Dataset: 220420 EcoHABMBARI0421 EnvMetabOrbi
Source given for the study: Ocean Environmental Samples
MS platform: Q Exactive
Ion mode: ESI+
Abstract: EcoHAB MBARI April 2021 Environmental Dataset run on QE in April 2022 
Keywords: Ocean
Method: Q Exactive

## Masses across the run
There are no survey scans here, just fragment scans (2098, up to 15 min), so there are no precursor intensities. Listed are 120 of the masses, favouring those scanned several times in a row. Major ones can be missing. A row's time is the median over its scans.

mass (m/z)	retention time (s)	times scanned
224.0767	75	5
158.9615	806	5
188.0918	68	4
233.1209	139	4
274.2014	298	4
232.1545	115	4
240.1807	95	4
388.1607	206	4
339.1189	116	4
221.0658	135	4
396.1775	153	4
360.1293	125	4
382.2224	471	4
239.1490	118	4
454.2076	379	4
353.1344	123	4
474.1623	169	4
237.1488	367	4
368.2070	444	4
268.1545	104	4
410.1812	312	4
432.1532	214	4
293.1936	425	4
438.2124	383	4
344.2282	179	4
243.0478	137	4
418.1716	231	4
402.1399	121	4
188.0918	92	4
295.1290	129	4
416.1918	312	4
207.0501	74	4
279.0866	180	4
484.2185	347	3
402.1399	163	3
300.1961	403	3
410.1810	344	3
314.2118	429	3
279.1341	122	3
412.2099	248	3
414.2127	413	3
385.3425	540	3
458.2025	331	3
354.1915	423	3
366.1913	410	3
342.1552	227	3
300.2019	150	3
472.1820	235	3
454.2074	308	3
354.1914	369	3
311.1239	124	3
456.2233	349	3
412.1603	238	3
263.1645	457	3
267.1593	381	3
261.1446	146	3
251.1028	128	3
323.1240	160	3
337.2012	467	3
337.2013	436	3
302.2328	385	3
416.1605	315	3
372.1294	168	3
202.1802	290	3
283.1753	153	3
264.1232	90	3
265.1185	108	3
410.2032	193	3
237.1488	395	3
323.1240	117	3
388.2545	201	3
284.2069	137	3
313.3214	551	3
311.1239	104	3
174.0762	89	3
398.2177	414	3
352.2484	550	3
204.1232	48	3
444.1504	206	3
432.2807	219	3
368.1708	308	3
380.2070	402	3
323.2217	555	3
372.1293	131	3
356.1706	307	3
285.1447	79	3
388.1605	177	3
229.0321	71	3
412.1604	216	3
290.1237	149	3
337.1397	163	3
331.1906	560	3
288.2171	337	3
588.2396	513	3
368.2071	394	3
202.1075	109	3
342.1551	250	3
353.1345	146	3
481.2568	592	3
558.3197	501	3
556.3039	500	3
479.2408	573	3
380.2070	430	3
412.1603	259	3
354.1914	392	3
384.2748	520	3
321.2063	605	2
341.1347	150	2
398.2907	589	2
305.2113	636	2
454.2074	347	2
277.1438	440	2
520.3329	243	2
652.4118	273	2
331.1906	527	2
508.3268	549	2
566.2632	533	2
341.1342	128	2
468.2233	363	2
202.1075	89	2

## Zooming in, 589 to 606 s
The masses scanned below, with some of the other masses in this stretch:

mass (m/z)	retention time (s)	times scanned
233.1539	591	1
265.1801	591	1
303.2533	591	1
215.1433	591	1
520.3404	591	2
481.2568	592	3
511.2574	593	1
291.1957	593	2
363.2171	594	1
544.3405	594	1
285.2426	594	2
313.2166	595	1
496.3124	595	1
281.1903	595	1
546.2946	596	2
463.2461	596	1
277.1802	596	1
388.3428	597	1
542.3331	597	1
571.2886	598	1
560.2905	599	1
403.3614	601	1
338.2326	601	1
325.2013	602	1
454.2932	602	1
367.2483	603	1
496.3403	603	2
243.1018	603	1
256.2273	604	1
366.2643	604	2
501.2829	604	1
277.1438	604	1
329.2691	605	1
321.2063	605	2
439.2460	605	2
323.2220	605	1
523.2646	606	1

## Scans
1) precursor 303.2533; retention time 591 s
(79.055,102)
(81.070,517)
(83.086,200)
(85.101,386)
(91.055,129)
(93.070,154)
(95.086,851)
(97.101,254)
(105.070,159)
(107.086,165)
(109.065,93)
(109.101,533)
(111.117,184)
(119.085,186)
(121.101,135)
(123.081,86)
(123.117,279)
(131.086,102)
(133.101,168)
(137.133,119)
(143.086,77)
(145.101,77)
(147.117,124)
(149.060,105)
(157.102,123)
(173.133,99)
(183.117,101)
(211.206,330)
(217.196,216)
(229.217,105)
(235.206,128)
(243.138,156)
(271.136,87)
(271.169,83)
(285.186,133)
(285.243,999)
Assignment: Tentatively the lipid MG 14:0 (C17H34O4, [M+H]+). (p = 0.62).
Peak formulas, by exact mass: 285.243: C17H33O3+ loss of H2O | 235.206: C16H27O+ | 229.217: C14H29O2+ loss of C3H6O2 | 217.196: C16H25+ | 211.206: C14H27O+ loss of C3H8O3 | 147.117: C11H15+ | 145.101: C11H13+ | 137.133: C10H17+ | 133.101: C10H13+ | 131.086: C10H11+ | 123.117: C9H15+ | 123.081: C8H11O+ | 121.101: C9H13+ | 119.085: C9H11+ | 111.117: C8H15+ | 109.101: C8H13+ | 109.065: C7H9O+ | 107.086: C8H11+ | 105.070: C8H9+ | 97.101: C7H13+ | 95.086: C7H11+ | 93.070: C7H9+ | 91.055: C7H7+ | 85.101: C6H13+ | 83.086: C6H11+ | 81.070: C6H9+ | 79.055: C6H7+

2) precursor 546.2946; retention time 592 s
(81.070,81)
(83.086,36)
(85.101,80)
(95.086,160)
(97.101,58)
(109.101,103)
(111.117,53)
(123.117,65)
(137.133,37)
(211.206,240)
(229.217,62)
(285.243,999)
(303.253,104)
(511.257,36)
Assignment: Tentatively the lipid SQMG 14:0 (C23H44O11S, [M+NH4]+). (p = 0.67).
Peak formulas, by exact mass: 303.253: C17H35O4+ | 285.243: C17H33O3+ | 229.217: C14H29O2+ | 211.206: C14H27O+ | 123.117: C9H15+ | 111.117: C8H15+ | 109.101: C8H13+ | 97.101: C7H13+ | 95.086: C7H11+ | 85.101: C6H13+ | 81.070: C6H9+

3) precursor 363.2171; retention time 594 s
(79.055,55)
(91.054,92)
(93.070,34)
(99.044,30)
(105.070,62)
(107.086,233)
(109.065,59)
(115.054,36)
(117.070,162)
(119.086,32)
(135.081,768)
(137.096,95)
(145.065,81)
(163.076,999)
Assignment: Ion C21H31O5+, likely [M+H]+ of C21H30O5; structure open. (p = 0.86).
Peak formulas, by exact mass: 163.076: C10H11O2+ | 145.065: C10H9O+ | 137.096: C9H13O+ | 135.081: C9H11O+ | 117.070: C9H9+ | 109.065: C7H9O+ | 107.086: C8H11+ | 105.070: C8H9+ | 91.054: C7H7+ | 79.055: C6H7+

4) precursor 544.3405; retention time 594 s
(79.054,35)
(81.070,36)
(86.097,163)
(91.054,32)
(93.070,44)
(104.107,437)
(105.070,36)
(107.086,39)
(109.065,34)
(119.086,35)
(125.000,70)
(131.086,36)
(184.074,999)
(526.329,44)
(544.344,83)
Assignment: [M+H]+ of LPC 20:4, C28H50NO7P (rule-based lipid annotation).
Peak formulas, by exact mass: 544.344: precursor | 526.329: C28H49NO6P+ loss of H2O | 184.074: C5H15NO4P+ | 125.000: C2H6O4P+ | 104.107: C5H14NO+ | 93.070: C7H9+ | 86.097: C5H12N+

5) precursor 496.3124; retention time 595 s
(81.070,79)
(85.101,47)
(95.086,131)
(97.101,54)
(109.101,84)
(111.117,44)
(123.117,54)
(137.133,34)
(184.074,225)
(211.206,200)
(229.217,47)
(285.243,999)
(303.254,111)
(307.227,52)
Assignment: Ion C23H46NO10+, likely [M+NH4]+ of C23H42O10; structure open. (p = 0.99). Likely class: Fatty Acyls.
Peak formulas, by exact mass: 303.254: C17H35O4+ | 285.243: C17H33O3+ | 229.217: C14H29O2+ | 211.206: C14H27O+ | 123.117: C9H15+ | 111.117: C8H15+ | 109.101: C8H13+ | 97.101: C7H13+ | 95.086: C7H11+ | 85.101: C6H13+ | 81.070: C6H9+

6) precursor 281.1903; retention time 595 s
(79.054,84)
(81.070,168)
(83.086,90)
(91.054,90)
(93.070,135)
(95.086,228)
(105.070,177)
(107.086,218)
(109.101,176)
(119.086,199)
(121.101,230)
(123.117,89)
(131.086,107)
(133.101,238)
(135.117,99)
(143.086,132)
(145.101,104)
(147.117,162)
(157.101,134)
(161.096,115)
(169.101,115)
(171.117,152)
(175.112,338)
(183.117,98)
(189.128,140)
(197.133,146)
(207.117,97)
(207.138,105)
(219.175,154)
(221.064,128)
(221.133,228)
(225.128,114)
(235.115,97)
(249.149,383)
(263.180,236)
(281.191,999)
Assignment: Ion formula C20H25O+; adduct and structure open. (p = 0.91).
Peak formulas, by exact mass: 281.191: precursor | 263.180: C20H23+ loss of H2O | 225.128: C16H17O+ loss of C4H8 | 221.133: C17H17+ loss of C3H8O | 207.117: C16H15+ loss of C4H10O | 197.133: C15H17+ loss of C5H8O | 189.128: C13H17O+ loss of C7H8 | 183.117: C14H15+ loss of C6H10O | 175.112: C12H15O+ | 171.117: C13H15+ | 169.101: C13H13+ | 161.096: C11H13O+ | 157.101: C12H13+ | 147.117: C11H15+ | 145.101: C11H13+ | 143.086: C11H11+ | 135.117: C10H15+ | 133.101: C10H13+ | 131.086: C10H11+ | 123.117: C9H15+ | 121.101: C9H13+ | 119.086: C9H11+ | 109.101: C8H13+ | 107.086: C8H11+ | 105.070: C8H9+ | 95.086: C7H11+ | 93.070: C7H9+ | 91.054: C7H7+ | 83.086: C6H11+ | 81.070: C6H9+ | 79.054: C6H7+

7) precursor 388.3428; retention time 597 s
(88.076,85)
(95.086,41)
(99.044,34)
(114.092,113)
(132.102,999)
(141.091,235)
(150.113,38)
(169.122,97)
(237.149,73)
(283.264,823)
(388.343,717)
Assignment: Ion C22H46NO4+, likely [M+H]+ of C22H45NO4; structure open. (p = 0.98). Likely class: Fatty Acyls.
Peak formulas, by exact mass: 388.343: precursor | 283.264: C18H35O2+ | 169.122: C10H17O2+ | 141.091: C8H13O2+ | 132.102: C6H14NO2+ | 114.092: C6H12NO+ | 95.086: C7H11+ | 88.076: C4H10NO+
Structure candidates for C22H45NO4 [M+H]+, most likely first: 2-[bis(2-hydroxyethyl)amino]ethyl hexadecanoate, CCCCCCCCCCCCCCCC(=O)OCCN(CCO)CCO: 0.43 | not listed: 0.57

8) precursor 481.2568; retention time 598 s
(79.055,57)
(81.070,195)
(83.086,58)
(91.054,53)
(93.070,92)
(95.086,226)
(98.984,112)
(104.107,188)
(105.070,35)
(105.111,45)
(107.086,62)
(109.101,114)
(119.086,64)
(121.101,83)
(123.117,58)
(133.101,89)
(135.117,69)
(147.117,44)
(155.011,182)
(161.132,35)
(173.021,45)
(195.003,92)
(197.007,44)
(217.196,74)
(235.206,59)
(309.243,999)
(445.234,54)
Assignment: Likely the lipid LPG 16:2 (C22H41O9P, [M+H]+). (p = 0.90).
Peak formulas, by exact mass: 445.234: C22H38O7P+ loss of 2 H2O | 309.243: C19H33O3+ | 235.206: C16H27O+ | 217.196: C16H25+ | 173.021: C3H10O6P+ | 155.011: C3H8O5P+ | 147.117: C11H15+ | 135.117: C10H15+ | 133.101: C10H13+ | 123.117: C9H15+ | 121.101: C9H13+ | 119.086: C9H11+ | 109.101: C8H13+ | 107.086: C8H11+ | 98.984: H4O4P+ | 95.086: C7H11+ | 93.070: C7H9+ | 91.054: C7H7+ | 83.086: C6H11+ | 81.070: C6H9+ | 79.055: C6H7+

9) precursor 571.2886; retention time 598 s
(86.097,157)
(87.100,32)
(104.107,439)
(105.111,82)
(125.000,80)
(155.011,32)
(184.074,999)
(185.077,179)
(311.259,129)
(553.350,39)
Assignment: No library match. Formula: undetermined. Fragments with one fitting formula: 104.107 C5H14NO+, 86.097 C5H12N+.

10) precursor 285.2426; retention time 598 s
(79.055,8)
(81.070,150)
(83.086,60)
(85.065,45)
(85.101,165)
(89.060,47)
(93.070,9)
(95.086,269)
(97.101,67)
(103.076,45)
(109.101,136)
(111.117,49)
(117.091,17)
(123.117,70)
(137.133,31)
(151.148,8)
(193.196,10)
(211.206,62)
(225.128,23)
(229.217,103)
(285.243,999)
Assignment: Appears at about the same time as scan 1, and the two masses fit one molecule, C17H34O4, as [M+H]+ there and [M+H-H2O]+ here. So this ion is probably C17H33O3+.
Peak formulas, by exact mass: 285.243: precursor | 229.217: C14H29O2+ loss of C3H4O | 211.206: C14H27O+ loss of C3H6O2 | 137.133: C10H17+ | 123.117: C9H15+ | 117.091: C6H13O2+ | 111.117: C8H15+ | 109.101: C8H13+ | 103.076: C5H11O2+ | 97.101: C7H13+ | 95.086: C7H11+ | 85.101: C6H13+ | 85.065: C5H9O+ | 83.086: C6H11+ | 81.070: C6H9+

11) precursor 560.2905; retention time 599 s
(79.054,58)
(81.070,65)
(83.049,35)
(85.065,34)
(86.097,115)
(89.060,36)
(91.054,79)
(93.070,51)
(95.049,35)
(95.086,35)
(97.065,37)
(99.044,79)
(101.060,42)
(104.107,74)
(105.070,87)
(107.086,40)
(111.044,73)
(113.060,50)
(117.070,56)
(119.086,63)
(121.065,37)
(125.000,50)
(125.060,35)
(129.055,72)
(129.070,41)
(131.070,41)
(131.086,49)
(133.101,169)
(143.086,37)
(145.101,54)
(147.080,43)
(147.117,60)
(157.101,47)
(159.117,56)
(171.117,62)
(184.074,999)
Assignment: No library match. Ranked ion formulas (unconfirmed): C27H48NO7P2+ 0.43. Fragments with one fitting formula: 171.117 C13H15+, 159.117 C12H15+, 147.117 C11H15+, 145.101 C11H13+, 133.101 C10H13+, 129.055 C6H9O3+, 119.086 C9H11+, 117.070 C9H9+, 113.060 C6H9O2+, 111.044 C6H7O2+, 105.070 C8H9+, 104.107 C5H14NO+, 99.044 C5H7O2+, 93.070 C7H9+, 91.054 C7H7+, 86.097 C5H12N+, 81.070 C6H9+, 79.054 C6H7+.

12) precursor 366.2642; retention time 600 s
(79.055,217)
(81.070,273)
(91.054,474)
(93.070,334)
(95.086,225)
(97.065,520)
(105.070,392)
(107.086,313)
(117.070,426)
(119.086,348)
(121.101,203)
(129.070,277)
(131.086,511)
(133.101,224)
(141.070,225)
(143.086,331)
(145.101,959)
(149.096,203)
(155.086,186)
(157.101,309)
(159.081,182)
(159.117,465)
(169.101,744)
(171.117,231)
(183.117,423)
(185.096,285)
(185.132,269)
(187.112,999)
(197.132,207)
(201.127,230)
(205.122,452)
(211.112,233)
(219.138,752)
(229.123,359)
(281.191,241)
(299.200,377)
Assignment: Ion C21H36NO4+, likely [M+NH4]+ of C21H32O4; structure open. (p = 0.97).
Peak formulas, by exact mass: 299.200: C20H27O2+ | 281.191: C20H25O+ | 219.138: C14H19O2+ | 205.122: C13H17O2+ | 201.127: C14H17O+ | 197.132: C15H17+ | 187.112: C13H15O+ | 185.132: C14H17+ | 185.096: C13H13O+ | 183.117: C14H15+ | 171.117: C13H15+ | 169.101: C13H13+ | 159.117: C12H15+ | 159.081: C11H11O+ | 157.101: C12H13+ | 155.086: C12H11+ | 149.096: C10H13O+ | 145.101: C11H13+ | 143.086: C11H11+ | 141.070: C11H9+ | 133.101: C10H13+ | 131.086: C10H11+ | 129.070: C10H9+ | 121.101: C9H13+ | 119.086: C9H11+ | 117.070: C9H9+ | 107.086: C8H11+ | 105.070: C8H9+ | 97.065: C6H9O+ | 95.086: C7H11+ | 93.070: C7H9+ | 91.054: C7H7+ | 81.070: C6H9+ | 79.055: C6H7+

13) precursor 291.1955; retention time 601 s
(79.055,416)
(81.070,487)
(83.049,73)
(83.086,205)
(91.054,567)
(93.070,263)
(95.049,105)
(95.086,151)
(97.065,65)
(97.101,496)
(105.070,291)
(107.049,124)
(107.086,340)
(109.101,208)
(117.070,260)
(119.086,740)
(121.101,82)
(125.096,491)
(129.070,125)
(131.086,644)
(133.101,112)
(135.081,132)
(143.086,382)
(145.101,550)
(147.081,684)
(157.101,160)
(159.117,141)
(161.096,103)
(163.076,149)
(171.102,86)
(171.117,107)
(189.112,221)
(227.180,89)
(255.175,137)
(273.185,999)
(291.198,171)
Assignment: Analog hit: FA 18:2;O3 | [M+H-2H2O]+ | delta -2.0157 | -H2. Ion formula C18H27O3+. Treat the relationship as a lead only.
Peak formulas, by exact mass: 291.198: precursor | 273.185: C18H25O2+ loss of H2O | 255.175: C18H23O+ loss of 2 H2O | 227.180: C17H23+ loss of CH2O2 + H2O | 171.117: C13H15+ | 161.096: C11H13O+ | 159.117: C12H15+ | 157.101: C12H13+ | 147.081: C10H11O+ | 145.101: C11H13+ | 143.086: C11H11+ | 135.081: C9H11O+ | 133.101: C10H13+ | 131.086: C10H11+ | 129.070: C10H9+ | 125.096: C8H13O+ | 121.101: C9H13+ | 119.086: C9H11+ | 117.070: C9H9+ | 109.101: C8H13+ | 107.086: C8H11+ | 107.049: C7H7O+ | 105.070: C8H9+ | 97.101: C7H13+ | 97.065: C6H9O+ | 95.086: C7H11+ | 95.049: C6H7O+ | 93.070: C7H9+ | 91.054: C7H7+ | 83.086: C6H11+ | 81.070: C6H9+ | 79.055: C6H7+

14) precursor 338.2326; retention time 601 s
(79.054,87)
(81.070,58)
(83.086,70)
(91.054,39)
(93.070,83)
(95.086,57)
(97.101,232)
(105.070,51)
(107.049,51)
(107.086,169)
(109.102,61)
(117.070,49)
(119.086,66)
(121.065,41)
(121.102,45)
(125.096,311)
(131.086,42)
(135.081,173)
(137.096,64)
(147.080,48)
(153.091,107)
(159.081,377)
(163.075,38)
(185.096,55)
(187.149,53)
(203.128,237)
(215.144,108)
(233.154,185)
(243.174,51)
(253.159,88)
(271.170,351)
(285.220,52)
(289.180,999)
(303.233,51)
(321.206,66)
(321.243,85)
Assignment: Ion C19H32NO4+, likely [M+NH4]+ of C19H28O4; structure open. (p = 0.98).
Peak formulas, by exact mass: 321.206: C19H29O4+ loss of NH3 | 289.180: C18H25O3+ | 271.170: C18H23O2+ | 253.159: C18H21O+ | 243.174: C17H23O+ | 233.154: C15H21O2+ | 203.128: C10H19O4+ | 187.149: C14H19+ | 185.096: C13H13O+ | 159.081: C11H11O+ | 153.091: C9H13O2+ | 147.080: C10H11O+ | 137.096: C9H13O+ | 135.081: C9H11O+ | 131.086: C10H11+ | 125.096: C8H13O+ | 121.102: C9H13+ | 121.065: C8H9O+ | 119.086: C9H11+ | 117.070: C9H9+ | 109.102: C8H13+ | 107.086: C8H11+ | 107.049: C7H7O+ | 105.070: C8H9+ | 97.101: C7H13+ | 95.086: C7H11+ | 93.070: C7H9+ | 83.086: C6H11+ | 81.070: C6H9+ | 79.054: C6H7+

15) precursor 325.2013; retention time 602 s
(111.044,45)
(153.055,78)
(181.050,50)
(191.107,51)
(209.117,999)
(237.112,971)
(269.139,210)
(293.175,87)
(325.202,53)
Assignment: Best ion formula, uncertain: C18H29O5+. (p = 0.84).
Peak formulas, by exact mass: 325.202: precursor | 293.175: C17H25O4+ loss of CH4O | 269.139: C14H21O5+ loss of C4H8 | 237.112: C13H17O4+ loss of C5H12O | 209.117: C12H17O3+ | 191.107: C12H15O2+ | 181.050: C9H9O4+ | 153.055: C8H9O3+ | 111.044: C6H7O2+

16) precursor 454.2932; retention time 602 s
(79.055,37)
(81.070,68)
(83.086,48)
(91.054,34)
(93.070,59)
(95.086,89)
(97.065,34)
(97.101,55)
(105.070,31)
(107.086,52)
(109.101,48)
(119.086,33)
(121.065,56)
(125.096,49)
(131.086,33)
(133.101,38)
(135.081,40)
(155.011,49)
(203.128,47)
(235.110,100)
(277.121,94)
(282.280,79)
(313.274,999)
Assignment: [M+H]+ of LPE 16:0, C21H44NO7P (rule-based lipid annotation).
Peak formulas, by exact mass: 313.274: C19H37O3+ | 282.280: C18H36NO+ | 235.110: C10H20O4P+ | 203.128: C10H19O4+ | 155.011: C3H8O5P+ | 135.081: C9H11O+ | 125.096: C8H13O+ | 121.065: C8H9O+ | 109.101: C8H13+ | 107.086: C8H11+ | 97.101: C7H13+ | 95.086: C7H11+ | 93.070: C7H9+ | 83.086: C6H11+ | 81.070: C6H9+

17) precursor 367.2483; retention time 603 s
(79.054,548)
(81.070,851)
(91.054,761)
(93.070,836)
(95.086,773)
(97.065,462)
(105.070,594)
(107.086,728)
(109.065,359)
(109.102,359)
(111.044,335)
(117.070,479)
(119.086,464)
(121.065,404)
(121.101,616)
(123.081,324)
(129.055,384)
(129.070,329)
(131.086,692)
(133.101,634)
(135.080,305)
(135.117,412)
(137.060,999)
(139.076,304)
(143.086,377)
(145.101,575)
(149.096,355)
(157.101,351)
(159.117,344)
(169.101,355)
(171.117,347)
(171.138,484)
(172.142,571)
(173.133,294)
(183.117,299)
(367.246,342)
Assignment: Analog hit: a known compound | CC1C2=CC(=O)OC2(O)CC2C1C(O)CC1C(C)(CO)CCCC21C | [M+H]+ | delta +16.0313 | +CH4. That gives C21H34O5 ([M+H]+). The scaffold is a hypothesis.
Peak formulas, by exact mass: 367.246: precursor | 183.117: C14H15+ | 173.133: C13H17+ | 171.117: C13H15+ | 169.101: C13H13+ | 159.117: C12H15+ | 157.101: C12H13+ | 149.096: C10H13O+ | 145.101: C11H13+ | 143.086: C11H11+ | 135.117: C10H15+ | 135.080: C9H11O+ | 133.101: C10H13+ | 131.086: C10H11+ | 129.070: C10H9+ | 123.081: C8H11O+ | 121.101: C9H13+ | 121.065: C8H9O+ | 119.086: C9H11+ | 117.070: C9H9+ | 109.102: C8H13+ | 109.065: C7H9O+ | 107.086: C8H11+ | 105.070: C8H9+ | 97.065: C6H9O+ | 95.086: C7H11+ | 93.070: C7H9+ | 91.054: C7H7+ | 81.070: C6H9+ | 79.054: C6H7+

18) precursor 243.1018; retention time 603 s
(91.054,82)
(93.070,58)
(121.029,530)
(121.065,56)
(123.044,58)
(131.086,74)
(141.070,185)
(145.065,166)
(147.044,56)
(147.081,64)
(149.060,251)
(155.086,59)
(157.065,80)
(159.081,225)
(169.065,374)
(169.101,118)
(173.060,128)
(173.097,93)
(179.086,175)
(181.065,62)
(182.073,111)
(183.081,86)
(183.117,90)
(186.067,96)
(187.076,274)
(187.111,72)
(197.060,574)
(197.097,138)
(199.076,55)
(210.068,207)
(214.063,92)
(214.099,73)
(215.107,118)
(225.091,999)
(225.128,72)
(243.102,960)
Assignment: Ion formula C15H15O3+; adduct and structure open. (p = 1.00).
Peak formulas, by exact mass: 243.102: precursor | 225.091: C15H13O2+ loss of H2O | 215.107: C14H15O2+ loss of CO | 210.068: C14H10O2+• | 199.076: C13H11O2+ loss of C2H4O | 197.097: C14H13O+ loss of CH2O2 | 197.060: C13H9O2+ loss of C2H6O | 187.111: C13H15O+ loss of C2O2 | 187.076: C12H11O2+ loss of C3H4O | 183.081: C13H11O+ loss of C2H4O2 | 182.073: C13H10O+• | 181.065: C13H9O+ loss of C2H6O2 | 179.086: C14H11+ loss of CH2O2 + H2O | 173.097: C12H13O+ loss of C3H2O2 | 173.060: C11H9O2+ loss of C4H6O | 169.101: C13H13+ loss of C2H2O3 | 169.065: C12H9O+ loss of C3H6O2 | 159.081: C11H11O+ loss of C4H4O2 | 157.065: C11H9O+ loss of C4H6O2 | 155.086: C12H11+ loss of C3H4O3 | 149.060: C9H9O2+ loss of C6H6O | 147.081: C10H11O+ loss of C5H4O2 | 147.044: C9H7O2+ loss of C6H8O | 145.065: C10H9O+ loss of C5H6O2 | 141.070: C11H9+ | 131.086: C10H11+ | 123.044: C7H7O2+ | 121.065: C8H9O+ | 121.029: C7H5O2+ | 93.070: C7H9+ | 91.054: C7H7+

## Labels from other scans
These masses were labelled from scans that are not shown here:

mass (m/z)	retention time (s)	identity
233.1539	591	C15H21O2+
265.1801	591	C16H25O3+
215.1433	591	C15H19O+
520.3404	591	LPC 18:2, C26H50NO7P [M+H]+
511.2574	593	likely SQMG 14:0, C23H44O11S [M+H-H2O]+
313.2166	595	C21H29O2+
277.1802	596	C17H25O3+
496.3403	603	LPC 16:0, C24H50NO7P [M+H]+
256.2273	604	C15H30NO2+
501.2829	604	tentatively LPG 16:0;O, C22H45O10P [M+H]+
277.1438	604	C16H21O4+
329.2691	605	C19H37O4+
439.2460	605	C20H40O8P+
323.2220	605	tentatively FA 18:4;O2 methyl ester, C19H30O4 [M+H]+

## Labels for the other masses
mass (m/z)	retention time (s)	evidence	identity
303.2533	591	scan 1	tentatively MG 14:0, C17H34O4 [M+H]+
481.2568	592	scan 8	likely LPG 16:2, C22H41O9P [M+H]+
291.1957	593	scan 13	C18H27O3+
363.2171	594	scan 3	probably C21H30O5 [M+H]+
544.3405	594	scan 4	LPC 20:4, C28H50NO7P [M+H]+
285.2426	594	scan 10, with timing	probably [M+H-H2O]+ of the molecule that gives 303.2533 (tentatively MG 14:0)
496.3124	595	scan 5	probably C23H42O10 [M+NH4]+
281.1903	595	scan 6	C20H25O+
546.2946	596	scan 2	tentatively SQMG 14:0, C23H44O11S [M+NH4]+
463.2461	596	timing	probably [M+H-H2O]+ of the molecule that gives 481.2568 (likely LPG 16:2)
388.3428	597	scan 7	probably C22H45NO4 [M+H]+
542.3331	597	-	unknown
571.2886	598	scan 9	unknown
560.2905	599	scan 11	unknown
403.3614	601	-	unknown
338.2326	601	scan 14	probably C19H28O4 [M+NH4]+
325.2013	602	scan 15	tentatively C18H29O5+
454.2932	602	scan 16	LPE 16:0, C21H44NO7P [M+H]+
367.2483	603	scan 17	probably C21H34O5 [M+H]+
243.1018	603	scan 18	C15H15O3+
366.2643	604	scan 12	probably C21H32O4 [M+NH4]+
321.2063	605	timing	probably [M+H]+ of the molecule that gives 338.2326 (C19H28O4)
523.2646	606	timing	probably [M+Na]+ of the molecule that gives 501.2829 (tentatively LPG 16:0;O)

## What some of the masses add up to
- At 591 s, 2 masses probably come from one molecule, tentatively MG 14:0 (C17H34O4): 303.2533 [M+H]+ and 285.2426 [M+H-H2O]+.
- At 592 s, 2 masses probably come from one molecule, likely LPG 16:2 (C22H41O9P): 481.2568 [M+H]+ and 463.2461 [M+H-H2O]+.
- At 601 s, 2 masses probably come from one molecule, C19H28O4: 338.2326 [M+NH4]+ and 321.2063 [M+H]+.
- At 604 s, 2 masses probably come from one molecule, tentatively LPG 16:0;O (C22H45O10P): 501.2829 [M+H]+ and 523.2646 [M+Na]+.